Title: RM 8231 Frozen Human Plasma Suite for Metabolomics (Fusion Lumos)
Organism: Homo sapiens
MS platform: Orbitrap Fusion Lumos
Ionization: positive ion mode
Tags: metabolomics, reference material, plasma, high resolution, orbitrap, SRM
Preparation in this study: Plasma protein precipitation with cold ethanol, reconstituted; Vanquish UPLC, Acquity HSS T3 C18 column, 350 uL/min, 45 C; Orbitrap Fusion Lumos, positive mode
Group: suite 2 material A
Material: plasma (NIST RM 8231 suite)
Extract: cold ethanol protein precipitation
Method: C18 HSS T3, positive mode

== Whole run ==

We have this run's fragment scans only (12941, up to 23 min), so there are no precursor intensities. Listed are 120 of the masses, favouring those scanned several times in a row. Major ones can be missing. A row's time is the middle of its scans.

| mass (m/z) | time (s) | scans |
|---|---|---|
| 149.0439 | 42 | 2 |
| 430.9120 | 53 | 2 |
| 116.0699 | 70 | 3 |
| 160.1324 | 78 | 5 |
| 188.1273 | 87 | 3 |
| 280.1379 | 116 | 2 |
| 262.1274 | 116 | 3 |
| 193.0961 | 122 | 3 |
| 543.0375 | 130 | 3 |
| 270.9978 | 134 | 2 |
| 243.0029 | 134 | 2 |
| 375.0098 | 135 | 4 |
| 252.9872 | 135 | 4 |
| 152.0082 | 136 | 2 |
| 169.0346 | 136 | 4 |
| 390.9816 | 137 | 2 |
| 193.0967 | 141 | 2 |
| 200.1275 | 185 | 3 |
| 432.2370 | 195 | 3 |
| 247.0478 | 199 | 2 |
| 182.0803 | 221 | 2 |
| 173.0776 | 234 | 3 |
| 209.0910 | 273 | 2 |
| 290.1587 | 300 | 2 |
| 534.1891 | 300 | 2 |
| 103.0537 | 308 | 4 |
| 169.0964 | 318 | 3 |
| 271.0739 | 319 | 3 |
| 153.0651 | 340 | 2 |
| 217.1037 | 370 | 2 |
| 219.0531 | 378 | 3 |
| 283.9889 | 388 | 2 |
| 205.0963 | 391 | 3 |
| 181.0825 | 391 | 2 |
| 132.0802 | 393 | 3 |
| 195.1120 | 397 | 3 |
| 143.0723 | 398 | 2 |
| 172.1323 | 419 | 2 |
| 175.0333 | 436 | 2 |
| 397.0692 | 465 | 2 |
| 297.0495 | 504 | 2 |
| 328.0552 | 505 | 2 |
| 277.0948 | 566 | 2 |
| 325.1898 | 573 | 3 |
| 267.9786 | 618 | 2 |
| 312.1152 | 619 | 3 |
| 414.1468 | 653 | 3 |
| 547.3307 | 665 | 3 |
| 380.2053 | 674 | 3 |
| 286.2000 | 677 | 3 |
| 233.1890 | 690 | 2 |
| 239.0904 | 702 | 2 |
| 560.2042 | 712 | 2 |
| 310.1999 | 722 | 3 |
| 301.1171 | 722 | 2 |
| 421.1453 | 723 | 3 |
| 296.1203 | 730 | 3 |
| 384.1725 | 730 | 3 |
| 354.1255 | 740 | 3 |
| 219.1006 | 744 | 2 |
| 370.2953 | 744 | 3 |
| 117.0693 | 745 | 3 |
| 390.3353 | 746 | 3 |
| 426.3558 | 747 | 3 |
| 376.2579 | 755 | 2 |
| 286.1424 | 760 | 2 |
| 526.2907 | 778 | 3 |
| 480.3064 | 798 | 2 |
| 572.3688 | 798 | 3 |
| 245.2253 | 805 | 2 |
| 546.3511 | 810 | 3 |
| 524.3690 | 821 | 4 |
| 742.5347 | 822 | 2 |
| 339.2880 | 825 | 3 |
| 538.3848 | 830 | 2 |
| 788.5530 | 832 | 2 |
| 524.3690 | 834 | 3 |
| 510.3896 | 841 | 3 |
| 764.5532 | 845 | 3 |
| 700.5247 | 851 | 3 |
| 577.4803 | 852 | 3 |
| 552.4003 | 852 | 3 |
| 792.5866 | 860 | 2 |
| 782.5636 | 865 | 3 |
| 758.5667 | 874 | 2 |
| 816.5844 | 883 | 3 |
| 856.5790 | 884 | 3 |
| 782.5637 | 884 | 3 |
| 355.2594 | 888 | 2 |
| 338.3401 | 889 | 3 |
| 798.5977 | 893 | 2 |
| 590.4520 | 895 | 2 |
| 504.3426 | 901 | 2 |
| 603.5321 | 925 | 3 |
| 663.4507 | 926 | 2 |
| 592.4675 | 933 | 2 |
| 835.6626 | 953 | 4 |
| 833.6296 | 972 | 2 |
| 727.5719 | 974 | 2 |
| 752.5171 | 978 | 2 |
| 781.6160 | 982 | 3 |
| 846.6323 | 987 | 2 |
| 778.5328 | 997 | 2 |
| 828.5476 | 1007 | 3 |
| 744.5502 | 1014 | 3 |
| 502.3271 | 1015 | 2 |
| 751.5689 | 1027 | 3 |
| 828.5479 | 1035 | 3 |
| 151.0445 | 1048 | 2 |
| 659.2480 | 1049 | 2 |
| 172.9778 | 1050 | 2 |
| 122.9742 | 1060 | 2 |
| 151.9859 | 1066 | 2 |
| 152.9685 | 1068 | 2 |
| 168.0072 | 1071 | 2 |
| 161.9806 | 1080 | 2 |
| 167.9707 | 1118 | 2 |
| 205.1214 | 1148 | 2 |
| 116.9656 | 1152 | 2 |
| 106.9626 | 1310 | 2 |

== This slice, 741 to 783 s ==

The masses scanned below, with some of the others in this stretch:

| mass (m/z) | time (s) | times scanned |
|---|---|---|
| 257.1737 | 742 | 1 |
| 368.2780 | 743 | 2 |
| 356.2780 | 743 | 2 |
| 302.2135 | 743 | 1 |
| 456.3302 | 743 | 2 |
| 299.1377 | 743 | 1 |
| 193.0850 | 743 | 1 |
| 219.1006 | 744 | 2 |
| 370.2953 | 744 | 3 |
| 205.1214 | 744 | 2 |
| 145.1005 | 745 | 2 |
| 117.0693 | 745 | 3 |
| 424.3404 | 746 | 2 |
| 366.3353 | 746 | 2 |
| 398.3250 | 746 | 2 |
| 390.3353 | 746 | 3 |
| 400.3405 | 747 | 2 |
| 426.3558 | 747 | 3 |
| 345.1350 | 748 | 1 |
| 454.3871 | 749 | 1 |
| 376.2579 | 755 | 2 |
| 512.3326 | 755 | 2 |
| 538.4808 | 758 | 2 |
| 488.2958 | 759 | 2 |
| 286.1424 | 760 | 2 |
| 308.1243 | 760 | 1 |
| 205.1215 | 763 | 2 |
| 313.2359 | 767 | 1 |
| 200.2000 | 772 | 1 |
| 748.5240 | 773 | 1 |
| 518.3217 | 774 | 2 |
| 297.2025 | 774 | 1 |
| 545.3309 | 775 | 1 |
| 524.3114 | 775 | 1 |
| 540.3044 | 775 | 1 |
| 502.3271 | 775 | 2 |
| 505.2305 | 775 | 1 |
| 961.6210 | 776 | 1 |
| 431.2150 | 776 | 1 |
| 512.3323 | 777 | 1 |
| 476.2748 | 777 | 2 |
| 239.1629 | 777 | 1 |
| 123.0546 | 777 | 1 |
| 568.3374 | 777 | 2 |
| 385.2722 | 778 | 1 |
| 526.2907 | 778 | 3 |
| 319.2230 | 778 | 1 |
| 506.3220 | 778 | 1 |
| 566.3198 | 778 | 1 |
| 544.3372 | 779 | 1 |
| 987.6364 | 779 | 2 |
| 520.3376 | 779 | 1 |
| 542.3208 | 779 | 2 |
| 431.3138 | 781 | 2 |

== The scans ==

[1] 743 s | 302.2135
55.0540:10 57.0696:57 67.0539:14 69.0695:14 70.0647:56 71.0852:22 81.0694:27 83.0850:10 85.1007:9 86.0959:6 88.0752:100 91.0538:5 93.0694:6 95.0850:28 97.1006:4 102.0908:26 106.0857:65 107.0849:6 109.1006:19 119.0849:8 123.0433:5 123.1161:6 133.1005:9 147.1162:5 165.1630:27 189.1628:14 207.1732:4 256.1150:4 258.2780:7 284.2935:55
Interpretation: Tentative formulas, best first: C16H32NO2S+ 0.53. If right, neutral C16H31NO2S, [M+H]+. Assuming C16H32NO2S+: fragments: 207.1732 C14H23O+, 189.1628 C14H21+, 165.1630 C12H21+, 147.1162 C11H15+, 133.1005 C10H13+, 123.1161 C9H15+, 123.0433 C7H7O2+, 119.0849 C9H11+, 109.1006 C8H13+, 107.0849 C8H11+, 106.0857 C4H12NO2+, 102.0908 C5H12NO+, 97.1006 C7H13+, 95.0850 C7H11+, 93.0694 C7H9+, 91.0538 C7H7+, 88.0752 C4H10NO+, 86.0959 C5H12N+, 85.1007 C6H13+, 83.0850 C6H11+, 81.0694 C6H9+, 71.0852 C5H11+, 70.0647 C4H8N+, 69.0695 C5H9+, 67.0539 C5H7+, 57.0696 C4H9+, 55.0540 C4H7+.

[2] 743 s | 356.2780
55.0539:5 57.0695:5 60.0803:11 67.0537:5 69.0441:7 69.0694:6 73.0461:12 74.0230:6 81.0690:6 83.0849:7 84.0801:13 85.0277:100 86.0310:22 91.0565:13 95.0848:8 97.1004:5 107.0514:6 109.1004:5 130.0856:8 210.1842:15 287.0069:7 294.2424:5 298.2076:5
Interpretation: A weak lead: CAR 13:1, C20H37NO4, [M+H]+. Confidence 0.52.
Annotated peaks: m/z 55.0539 C4H7+; m/z 57.0695 C4H9+; m/z 60.0803 C3H10N+; m/z 67.0537 C5H7+; m/z 69.0694 C5H9+; m/z 74.0230 C2H4NO2+; m/z 81.0690 C6H9+; m/z 83.0849 C6H11+; m/z 84.0801 C5H10N+; m/z 85.0277 C4H5O2+; m/z 95.0848 C7H11+; m/z 97.1004 C7H13+; m/z 109.1004 C8H13+; m/z 130.0856 C6H12NO2+; m/z 210.1842 C13H24NO+ loss of C7H14O3

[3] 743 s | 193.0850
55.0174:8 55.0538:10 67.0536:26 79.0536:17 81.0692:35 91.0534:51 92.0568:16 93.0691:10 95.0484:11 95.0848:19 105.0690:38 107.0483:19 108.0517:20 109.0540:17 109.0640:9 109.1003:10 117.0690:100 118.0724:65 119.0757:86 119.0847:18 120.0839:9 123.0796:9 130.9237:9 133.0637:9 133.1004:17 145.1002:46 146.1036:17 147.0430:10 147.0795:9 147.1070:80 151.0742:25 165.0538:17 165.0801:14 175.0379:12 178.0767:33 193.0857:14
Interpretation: Tentative composition C11H13O3+. Confidence 0.70.
Annotated peaks: m/z 55.0174 C3H3O+ loss of C8H10O2; m/z 55.0538 C4H7+ loss of C7H6O3; m/z 67.0536 C5H7+ loss of C6H6O3; m/z 79.0536 C6H7+ loss of C5H6O3; m/z 81.0692 C6H9+ loss of C5H4O3; m/z 91.0534 C7H7+ loss of C4H6O3; m/z 93.0691 C7H9+ loss of C4H4O3; m/z 95.0484 C6H7O+ loss of C5H6O2; m/z 95.0848 C7H11+ loss of C4H2O3; m/z 105.0690 C8H9+ loss of C3H4O3; m/z 107.0483 C7H7O+ loss of C4H6O2; m/z 109.0640 C7H9O+ loss of C4H4O2; m/z 109.1003 C8H13+ loss of C3O3; m/z 117.0690 C9H9+ loss of C2H4O3; m/z 119.0847 C9H11+ loss of C2H2O3; m/z 123.0796 C8H11O+ loss of C3H2O2; m/z 133.0637 C9H9O+ loss of C2H4O2; m/z 147.0430 C9H7O2+ loss of C2H6O; m/z 147.0795 C10H11O+ loss of CH2O2; m/z 151.0742 C9H11O2+ loss of C2H2O; m/z 165.0538 C9H9O3+ loss of C2H4; m/z 193.0857 precursor

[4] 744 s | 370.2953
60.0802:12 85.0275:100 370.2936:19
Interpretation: C21H40NO4+; most likely C21H40NO4 as [M]+. No structure assigned. Confidence 0.89. Class: Fatty Acyls.
Annotated peaks: m/z 60.0802 C3H10N+; m/z 85.0275 C4H5O2+; m/z 370.2936 precursor

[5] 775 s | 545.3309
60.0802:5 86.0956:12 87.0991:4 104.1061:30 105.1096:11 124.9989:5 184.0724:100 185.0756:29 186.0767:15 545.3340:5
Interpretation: Fragments with one fitting formula: 104.1061 C5H14NO+, 86.0956 C5H12N+. Possible markers: 104.1061 (choline).

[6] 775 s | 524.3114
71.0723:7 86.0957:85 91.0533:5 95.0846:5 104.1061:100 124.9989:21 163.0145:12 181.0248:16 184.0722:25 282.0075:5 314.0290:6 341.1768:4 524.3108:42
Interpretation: Tentative composition C28H47NO6P+. Confidence 0.70. Class: Glycerophospholipids.
Annotated peaks: m/z 86.0957 C5H12N+; m/z 91.0533 C7H7+; m/z 95.0846 C7H11+; m/z 104.1061 C5H14NO+; m/z 124.9989 C2H6O4P+; m/z 163.0145 C5H8O4P+; m/z 181.0248 C5H10O5P+; m/z 184.0722 C5H15NO4P+; m/z 524.3108 precursor

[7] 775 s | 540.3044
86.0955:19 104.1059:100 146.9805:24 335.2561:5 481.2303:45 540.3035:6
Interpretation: C26H48NNaO7P+; most likely C26H48NO7P as [M+Na]+. No structure assigned. Confidence 0.93. Class: Glycerophospholipids. This scan alone may not settle the call.
Annotated peaks: m/z 86.0955 C5H12N+; m/z 104.1059 C5H14NO+; m/z 146.9805 C2H5NaO4P+; m/z 335.2561 C21H35O3+; m/z 481.2303 C23H39NaO7P+ loss of C3H9N; m/z 540.3035 precursor

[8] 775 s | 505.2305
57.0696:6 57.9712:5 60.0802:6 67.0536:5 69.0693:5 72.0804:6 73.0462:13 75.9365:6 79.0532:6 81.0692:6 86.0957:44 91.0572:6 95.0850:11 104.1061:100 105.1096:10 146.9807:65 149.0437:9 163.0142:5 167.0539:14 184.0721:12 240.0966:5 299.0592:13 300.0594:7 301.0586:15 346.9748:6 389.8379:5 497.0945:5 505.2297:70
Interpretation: Fragments with one fitting formula: 149.0437 C5H9O5+, 104.1061 C5H14NO+, 95.0850 C7H11+, 86.0957 C5H12N+, 81.0692 C6H9+, 79.0532 C6H7+, 72.0804 C4H10N+, 69.0693 C5H9+, 67.0536 C5H7+, 60.0802 C3H10N+, 57.0696 C4H9+. Possible markers: 104.1061 (choline).

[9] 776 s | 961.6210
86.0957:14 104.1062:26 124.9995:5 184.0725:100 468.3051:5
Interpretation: Fragments with one fitting formula: 104.1062 C5H14NO+, 86.0957 C5H12N+. Possible markers: 104.1062 (choline).

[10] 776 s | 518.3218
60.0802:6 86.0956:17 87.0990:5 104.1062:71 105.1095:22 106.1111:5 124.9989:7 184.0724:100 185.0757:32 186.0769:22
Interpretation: Appears at about the same time as scan 7, and together they fit one molecule, C26H48NO7P, as [M+Na]+ there and [M+H]+ here. lysophosphatidylcholine; LPC 18:3; C26H48NO7P; [M+H]+. The chain is known only by its carbons and double bonds.
Annotated peaks: m/z 60.0802 C3H10N+; m/z 86.0956 C5H12N+; m/z 104.1062 C5H14NO+; m/z 124.9989 C2H6O4P+; m/z 184.0724 C5H15NO4P+

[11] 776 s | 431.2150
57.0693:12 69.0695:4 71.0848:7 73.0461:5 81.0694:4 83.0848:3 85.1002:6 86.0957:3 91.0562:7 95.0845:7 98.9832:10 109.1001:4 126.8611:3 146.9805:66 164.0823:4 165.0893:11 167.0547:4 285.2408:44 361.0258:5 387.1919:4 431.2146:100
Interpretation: Tentative formulas, best first: C19H37NaO7P+ 0.23. Fragments with one fitting formula: 167.0547 C6H7N4O2+, 109.1001 C8H13+, 95.0845 C7H11+, 85.1002 C6H13+, 81.0694 C6H9+, 71.0848 C5H11+, 69.0695 C5H9+, 57.0693 C4H9+.

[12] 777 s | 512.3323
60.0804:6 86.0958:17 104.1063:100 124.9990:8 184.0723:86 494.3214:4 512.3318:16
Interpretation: A weak lead: LPC 16:0;O, C24H50NO8P, [M+H]+. Confidence 0.99.
Annotated peaks: m/z 60.0804 C3H10N+; m/z 86.0958 C5H12N+; m/z 104.1063 C5H14NO+; m/z 124.9990 C2H6O4P+; m/z 184.0723 C5H15NO4P+; m/z 494.3214 C24H49NO7P+ loss of H2O; m/z 512.3318 precursor

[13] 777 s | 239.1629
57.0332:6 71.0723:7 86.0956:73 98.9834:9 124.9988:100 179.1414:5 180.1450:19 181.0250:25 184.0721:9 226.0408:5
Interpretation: Fragments with one fitting formula: 86.0956 C5H12N+, 57.0332 C3H5O+.

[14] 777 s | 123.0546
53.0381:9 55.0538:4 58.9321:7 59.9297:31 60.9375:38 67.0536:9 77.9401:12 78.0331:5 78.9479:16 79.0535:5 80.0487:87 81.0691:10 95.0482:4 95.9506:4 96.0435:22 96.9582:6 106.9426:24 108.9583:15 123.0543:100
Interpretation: Nicotinamide, NC(=O)c1cccnc1; C6H6N2O, [M+H]+. No standard was run.

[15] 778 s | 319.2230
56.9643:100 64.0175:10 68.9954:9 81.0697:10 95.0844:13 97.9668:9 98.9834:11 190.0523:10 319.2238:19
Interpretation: Tentative composition C18H32NaO3+. This scan alone may not settle the call.

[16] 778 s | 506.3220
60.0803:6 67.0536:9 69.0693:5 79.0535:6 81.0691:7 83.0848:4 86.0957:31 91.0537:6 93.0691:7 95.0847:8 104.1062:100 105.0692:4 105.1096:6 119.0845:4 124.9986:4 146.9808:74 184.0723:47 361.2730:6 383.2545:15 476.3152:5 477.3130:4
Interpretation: C25H49NO7P+; most likely C25H48NO7P as [M+H]+. No structure assigned. Confidence 0.91. Class: Glycerophospholipids.
Annotated peaks: m/z 60.0803 C3H10N+; m/z 67.0536 C5H7+; m/z 69.0693 C5H9+; m/z 79.0535 C6H7+; m/z 81.0691 C6H9+; m/z 83.0848 C6H11+; m/z 86.0957 C5H12N+; m/z 91.0537 C7H7+; m/z 93.0691 C7H9+; m/z 95.0847 C7H11+; m/z 104.1062 C5H14NO+; m/z 105.0692 C8H9+; m/z 119.0845 C9H11+; m/z 124.9986 C2H6O4P+; m/z 184.0723 C5H15NO4P+; m/z 383.2545 C21H38NO3P+•

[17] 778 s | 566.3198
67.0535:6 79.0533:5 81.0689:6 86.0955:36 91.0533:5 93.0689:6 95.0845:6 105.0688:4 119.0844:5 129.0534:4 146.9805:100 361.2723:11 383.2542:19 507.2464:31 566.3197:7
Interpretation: C28H50NNaO7P+; most likely C28H50NO7P as [M+Na]+. No structure assigned. Confidence 0.98. Class: Glycerophospholipids.
Annotated peaks: m/z 67.0535 C5H7+; m/z 79.0533 C6H7+; m/z 81.0689 C6H9+; m/z 86.0955 C5H12N+; m/z 91.0533 C7H7+; m/z 93.0689 C7H9+; m/z 95.0845 C7H11+; m/z 105.0688 C8H9+; m/z 119.0844 C9H11+; m/z 129.0534 C6H9O3+; m/z 146.9805 C2H5NaO4P+; m/z 383.2542 C25H35O3+; m/z 566.3197 precursor

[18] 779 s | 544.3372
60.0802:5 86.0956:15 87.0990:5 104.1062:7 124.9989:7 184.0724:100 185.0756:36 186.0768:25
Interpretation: Elutes with scan 17, and the two masses fit one molecule, C28H50NO7P, as [M+Na]+ there and [M+H]+ here. Level 3: LPC 20:4 | C28H50NO7P | [M+H]+. The chain is known only by its carbons and double bonds.
Annotated peaks: m/z 60.0802 C3H10N+; m/z 86.0956 C5H12N+; m/z 104.1062 C5H14NO+; m/z 124.9989 C2H6O4P+; m/z 184.0724 C5H15NO4P+

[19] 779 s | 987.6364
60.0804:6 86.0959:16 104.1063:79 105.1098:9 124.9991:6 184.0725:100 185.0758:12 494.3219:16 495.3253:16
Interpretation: Tentative composition C48H97N2O14P2+. Confidence 0.88. Class: Glycerophospholipids.
Annotated peaks: m/z 60.0804 C3H10N+; m/z 86.0959 C5H12N+; m/z 104.1063 C5H14NO+; m/z 124.9991 C2H6O4P+; m/z 184.0725 C5H15NO4P+

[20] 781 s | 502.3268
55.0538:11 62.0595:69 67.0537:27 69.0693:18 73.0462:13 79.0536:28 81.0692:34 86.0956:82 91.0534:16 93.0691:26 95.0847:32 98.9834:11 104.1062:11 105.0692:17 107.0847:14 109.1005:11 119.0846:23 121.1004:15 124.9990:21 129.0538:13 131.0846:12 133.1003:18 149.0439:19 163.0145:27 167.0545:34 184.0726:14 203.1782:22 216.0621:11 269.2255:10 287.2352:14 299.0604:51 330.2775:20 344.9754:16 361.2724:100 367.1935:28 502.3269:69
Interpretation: Tentative composition C26H49NO6P+. This scan alone may not settle the call. Confidence 0.74.
Annotated peaks: m/z 55.0538 C4H7+; m/z 62.0595 C2H8NO+; m/z 67.0537 C5H7+; m/z 69.0693 C5H9+; m/z 79.0536 C6H7+; m/z 81.0692 C6H9+; m/z 86.0956 C5H12N+; m/z 91.0534 C7H7+; m/z 93.0691 C7H9+; m/z 95.0847 C7H11+; m/z 98.9834 H4O4P+; m/z 104.1062 C5H14NO+; m/z 105.0692 C8H9+; m/z 107.0847 C8H11+; m/z 109.1005 C8H13+; m/z 119.0846 C9H11+; m/z 121.1004 C9H13+; m/z 124.9990 C2H6O4P+; m/z 129.0538 C6H9O3+; m/z 131.0846 C10H11+; m/z 133.1003 C10H13+; m/z 163.0145 C5H8O4P+; m/z 184.0726 C5H15NO4P+; m/z 203.1782 C15H23+; m/z 216.0621 C5H15NO6P+; m/z 287.2352 C20H31O+; m/z 330.2775 C22H36NO+; m/z 502.3269 precursor

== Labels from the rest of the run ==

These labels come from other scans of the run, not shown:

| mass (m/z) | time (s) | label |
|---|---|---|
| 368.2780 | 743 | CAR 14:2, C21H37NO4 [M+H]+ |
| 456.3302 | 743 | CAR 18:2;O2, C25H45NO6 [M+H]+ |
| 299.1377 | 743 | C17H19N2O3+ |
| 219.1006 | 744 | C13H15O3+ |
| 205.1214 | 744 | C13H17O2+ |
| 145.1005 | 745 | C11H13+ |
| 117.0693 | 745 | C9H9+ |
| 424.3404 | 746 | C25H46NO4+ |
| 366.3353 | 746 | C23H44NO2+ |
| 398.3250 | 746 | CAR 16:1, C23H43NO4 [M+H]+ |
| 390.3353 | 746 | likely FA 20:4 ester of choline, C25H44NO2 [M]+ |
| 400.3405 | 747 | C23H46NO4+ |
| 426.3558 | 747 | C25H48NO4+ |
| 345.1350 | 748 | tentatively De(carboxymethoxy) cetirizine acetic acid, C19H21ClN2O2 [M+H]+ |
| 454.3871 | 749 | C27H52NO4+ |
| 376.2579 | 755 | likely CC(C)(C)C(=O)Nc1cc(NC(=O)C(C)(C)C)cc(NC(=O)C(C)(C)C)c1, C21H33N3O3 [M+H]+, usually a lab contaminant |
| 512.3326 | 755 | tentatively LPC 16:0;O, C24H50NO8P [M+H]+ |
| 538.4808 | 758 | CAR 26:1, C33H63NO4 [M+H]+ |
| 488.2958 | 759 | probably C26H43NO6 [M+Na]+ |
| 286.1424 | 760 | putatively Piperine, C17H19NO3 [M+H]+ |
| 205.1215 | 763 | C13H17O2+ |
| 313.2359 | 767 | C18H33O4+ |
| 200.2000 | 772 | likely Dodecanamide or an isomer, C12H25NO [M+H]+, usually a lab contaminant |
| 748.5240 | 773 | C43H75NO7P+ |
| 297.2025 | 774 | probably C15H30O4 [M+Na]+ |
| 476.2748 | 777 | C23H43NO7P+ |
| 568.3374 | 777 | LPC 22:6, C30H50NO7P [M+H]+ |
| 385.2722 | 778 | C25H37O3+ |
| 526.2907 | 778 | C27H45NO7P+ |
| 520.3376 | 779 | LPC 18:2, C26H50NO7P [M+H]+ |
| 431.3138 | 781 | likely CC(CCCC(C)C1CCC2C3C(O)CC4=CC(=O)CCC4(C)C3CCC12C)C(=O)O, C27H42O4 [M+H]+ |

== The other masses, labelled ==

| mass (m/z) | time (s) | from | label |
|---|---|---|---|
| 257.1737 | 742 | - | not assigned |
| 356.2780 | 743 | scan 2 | tentatively CAR 13:1, C20H37NO4 [M+H]+ |
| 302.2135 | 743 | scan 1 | not assigned |
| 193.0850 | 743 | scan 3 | tentatively C11H13O3+ |
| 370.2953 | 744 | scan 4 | probably C21H40NO4 [M]+ |
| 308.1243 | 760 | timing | probably [M+Na]+ of the molecule that gives 286.1424 (putatively Piperine) |
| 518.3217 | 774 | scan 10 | LPC 18:3, C26H48NO7P [M+H]+ |
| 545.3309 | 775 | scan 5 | not assigned |
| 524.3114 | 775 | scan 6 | tentatively C28H47NO6P+ |
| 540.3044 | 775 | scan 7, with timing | probably [M+Na]+ of the molecule that gives 518.3217 (LPC 18:3) |
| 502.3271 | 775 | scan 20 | tentatively C26H49NO6P+ |
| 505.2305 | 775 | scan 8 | not assigned |
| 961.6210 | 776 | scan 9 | not assigned |
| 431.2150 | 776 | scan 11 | not assigned |
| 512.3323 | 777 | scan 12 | tentatively LPC 16:0;O, C24H50NO8P [M+H]+ |
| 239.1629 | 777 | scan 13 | not assigned |
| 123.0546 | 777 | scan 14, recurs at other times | likely Nicotinamide, C6H6N2O [M+H]+ (perhaps background, or a peak's tail) |
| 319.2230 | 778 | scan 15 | tentatively C18H32NaO3+ |
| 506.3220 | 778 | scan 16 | probably C25H48NO7P [M+H]+ |
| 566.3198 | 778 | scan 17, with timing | probably [M+Na]+ of the molecule that gives 544.3372 (LPC 20:4) |
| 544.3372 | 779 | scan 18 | LPC 20:4, C28H50NO7P [M+H]+ |
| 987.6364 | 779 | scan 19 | tentatively C48H97N2O14P2+ |
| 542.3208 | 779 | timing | probably [M+Na]+ of the molecule that gives 520.3376 (LPC 18:2) |

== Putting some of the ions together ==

- At 760 s, 2 masses probably come from one molecule, putatively Piperine (C17H19NO3): 286.1424 [M+H]+ and 308.1243 [M+Na]+.
- At 774 s, 2 masses probably come from one molecule, LPC 18:3 (C26H48NO7P): 518.3217 [M+H]+ and 540.3044 [M+Na]+.
- At 779 s, 2 masses probably come from one molecule, LPC 20:4 (C28H50NO7P): 544.3372 [M+H]+ and 566.3198 [M+Na]+.
- At 779 s, 2 masses probably come from one molecule, LPC 18:2 (C26H50NO7P): 520.3376 [M+H]+ and 542.3208 [M+Na]+.